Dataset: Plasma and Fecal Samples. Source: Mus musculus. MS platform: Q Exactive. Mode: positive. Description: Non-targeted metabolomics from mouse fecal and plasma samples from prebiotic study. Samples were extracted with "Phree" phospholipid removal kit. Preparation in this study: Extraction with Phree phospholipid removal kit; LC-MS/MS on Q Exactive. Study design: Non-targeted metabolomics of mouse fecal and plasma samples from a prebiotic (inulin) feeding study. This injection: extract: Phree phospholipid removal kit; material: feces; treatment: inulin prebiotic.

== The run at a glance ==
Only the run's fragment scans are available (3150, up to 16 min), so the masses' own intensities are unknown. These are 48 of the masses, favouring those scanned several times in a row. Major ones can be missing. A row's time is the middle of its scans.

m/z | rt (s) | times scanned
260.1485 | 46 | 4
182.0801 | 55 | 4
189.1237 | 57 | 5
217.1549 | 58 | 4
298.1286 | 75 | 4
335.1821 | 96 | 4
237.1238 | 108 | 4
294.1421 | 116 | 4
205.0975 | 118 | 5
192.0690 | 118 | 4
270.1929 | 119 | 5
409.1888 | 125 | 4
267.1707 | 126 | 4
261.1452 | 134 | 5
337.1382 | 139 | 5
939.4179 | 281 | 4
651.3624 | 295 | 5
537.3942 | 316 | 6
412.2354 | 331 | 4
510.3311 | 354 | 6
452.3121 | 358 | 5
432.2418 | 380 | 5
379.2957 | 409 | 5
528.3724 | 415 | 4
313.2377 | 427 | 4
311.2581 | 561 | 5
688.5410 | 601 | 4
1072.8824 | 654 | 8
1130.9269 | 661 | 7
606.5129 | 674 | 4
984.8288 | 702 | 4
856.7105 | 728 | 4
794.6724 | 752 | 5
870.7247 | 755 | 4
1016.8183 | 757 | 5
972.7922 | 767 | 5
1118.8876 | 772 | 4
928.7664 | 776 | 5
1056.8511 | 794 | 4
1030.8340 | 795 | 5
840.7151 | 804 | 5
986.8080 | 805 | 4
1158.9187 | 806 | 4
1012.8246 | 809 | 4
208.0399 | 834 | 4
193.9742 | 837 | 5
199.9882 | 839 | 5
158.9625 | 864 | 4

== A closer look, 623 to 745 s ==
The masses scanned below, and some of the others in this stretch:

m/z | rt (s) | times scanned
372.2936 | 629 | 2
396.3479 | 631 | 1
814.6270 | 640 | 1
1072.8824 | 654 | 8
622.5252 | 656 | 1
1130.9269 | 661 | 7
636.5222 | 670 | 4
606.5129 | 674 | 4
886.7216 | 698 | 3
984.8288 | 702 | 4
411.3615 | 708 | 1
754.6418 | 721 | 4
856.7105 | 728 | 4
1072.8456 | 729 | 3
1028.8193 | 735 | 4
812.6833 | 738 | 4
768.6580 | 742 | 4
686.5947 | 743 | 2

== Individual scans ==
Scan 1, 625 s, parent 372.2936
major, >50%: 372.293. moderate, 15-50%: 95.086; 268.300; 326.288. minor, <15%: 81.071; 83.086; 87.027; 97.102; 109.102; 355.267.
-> C21H42NO2S+; most likely C21H41NO2S as [M+H]+. No structure assigned. Class: Carboxylic acids and derivatives.
Peak formulas, by exact mass: 372.293: C21H42NO2S+ precursor; 355.267: C21H39O2S+ (NH3 lost); 326.288: C20H40NS+ (CH2O2 lost); 268.300: C18H38N+; 109.102: C8H13+; 97.102: C7H13+; 95.086: C7H11+; 87.027: C4H7S+; 83.086: C6H11+; 81.071: C6H9+
Possible structures for C21H41NO2S [M+H]+ (probability): CCCCCCCCCCCCCCCCCC1NC(C(=O)O)CS1 (in silico), p=20%; other, p=80%

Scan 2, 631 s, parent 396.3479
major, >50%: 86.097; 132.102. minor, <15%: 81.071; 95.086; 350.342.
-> C24H46NO3+; most likely C24H45NO3 as [M+H]+. No structure assigned. Class: Carboxylic acids and derivatives.
Peak formulas, by exact mass: 132.102: C6H14NO2+; 86.097: C5H12N+; 81.071: C6H9+

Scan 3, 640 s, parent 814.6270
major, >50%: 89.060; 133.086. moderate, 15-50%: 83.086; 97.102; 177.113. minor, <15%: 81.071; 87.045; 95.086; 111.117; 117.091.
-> C42H88NO13+; most likely C42H84O13 as [M+NH4]+. No structure assigned. Class: Organooxygen compounds.
Peak formulas, by exact mass: 177.113: C8H17O4+; 133.086: C6H13O3+; 117.091: C6H13O2+; 111.117: C8H15+; 97.102: C7H13+; 95.086: C7H11+; 89.060: C4H9O2+; 87.045: C4H7O2+; 83.086: C6H11+; 81.071: C6H9+
Possible structures for C42H84O13 [M+NH4]+ (probability): CCCCCCCCC=CCCCCCCCCOCCOCCOCCOCCOCCOCCOCCOCCOCCOCCOCCOCCO (in silico), p=14%; other, p=86%

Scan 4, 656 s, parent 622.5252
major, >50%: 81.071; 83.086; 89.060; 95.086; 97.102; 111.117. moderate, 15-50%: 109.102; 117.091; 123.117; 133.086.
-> C34H72NO8+; most likely C34H68O8 as [M+NH4]+. No structure assigned.
Peak formulas, by exact mass: 123.117: C9H15+; 117.091: C6H13O2+; 111.117: C8H15+; 109.102: C8H13+; 97.102: C7H13+; 95.086: C7H11+; 83.086: C6H11+; 81.071: C6H9+

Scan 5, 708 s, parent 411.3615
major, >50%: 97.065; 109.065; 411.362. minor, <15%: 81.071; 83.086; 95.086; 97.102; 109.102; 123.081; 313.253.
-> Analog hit: Brassicasterol | CC(C)C(C)C=CC(C)C1CCC2C3CC=C4CC(O)CCC4(C)C3CCC12C | [M+H]+ | delta +12.0000 | +C. That gives C29H46O ([M+H]+). The formula is firmer than the structure.
Peak formulas, by exact mass: 411.362: C29H47O+ precursor; 123.081: C8H11O+; 109.102: C8H13+; 109.065: C7H9O+; 97.102: C7H13+; 97.065: C6H9O+; 95.086: C7H11+; 83.086: C6H11+; 81.071: C6H9+

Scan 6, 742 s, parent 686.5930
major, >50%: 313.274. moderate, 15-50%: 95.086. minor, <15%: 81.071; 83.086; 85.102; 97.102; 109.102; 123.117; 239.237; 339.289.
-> Tentative composition C40H80NO7+.
Peak formulas, by exact mass: 339.289: C21H39O3+; 313.274: C19H37O3+; 239.237: C16H31O+; 123.117: C9H15+; 109.102: C8H13+; 97.102: C7H13+; 95.086: C7H11+; 85.102: C6H13+; 83.086: C6H11+; 81.071: C6H9+

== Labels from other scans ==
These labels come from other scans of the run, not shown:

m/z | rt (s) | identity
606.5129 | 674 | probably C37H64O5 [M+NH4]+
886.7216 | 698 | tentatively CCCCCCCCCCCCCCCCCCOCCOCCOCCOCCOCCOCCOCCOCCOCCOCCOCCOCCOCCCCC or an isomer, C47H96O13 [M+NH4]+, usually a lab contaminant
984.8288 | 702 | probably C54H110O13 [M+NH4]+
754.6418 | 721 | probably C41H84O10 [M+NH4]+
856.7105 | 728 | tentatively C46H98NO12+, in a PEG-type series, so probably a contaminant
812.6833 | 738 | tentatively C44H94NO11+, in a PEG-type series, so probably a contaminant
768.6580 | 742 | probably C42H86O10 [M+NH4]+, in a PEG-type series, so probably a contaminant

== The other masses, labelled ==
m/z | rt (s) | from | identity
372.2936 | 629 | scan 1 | probably C21H41NO2S [M+H]+
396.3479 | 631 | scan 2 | probably C24H45NO3 [M+H]+
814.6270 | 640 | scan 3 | probably C42H84O13 [M+NH4]+
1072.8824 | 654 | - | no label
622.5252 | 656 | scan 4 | probably C34H68O8 [M+NH4]+
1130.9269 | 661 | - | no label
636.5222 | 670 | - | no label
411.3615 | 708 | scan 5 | probably C29H46O [M+H]+
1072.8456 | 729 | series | likely a PEG-type polymer or detergent, in a series 44.026 Da apart in neutral mass
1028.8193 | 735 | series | likely a PEG-type polymer or detergent, in a series 44.026 Da apart in neutral mass
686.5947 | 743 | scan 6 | tentatively C40H80NO7+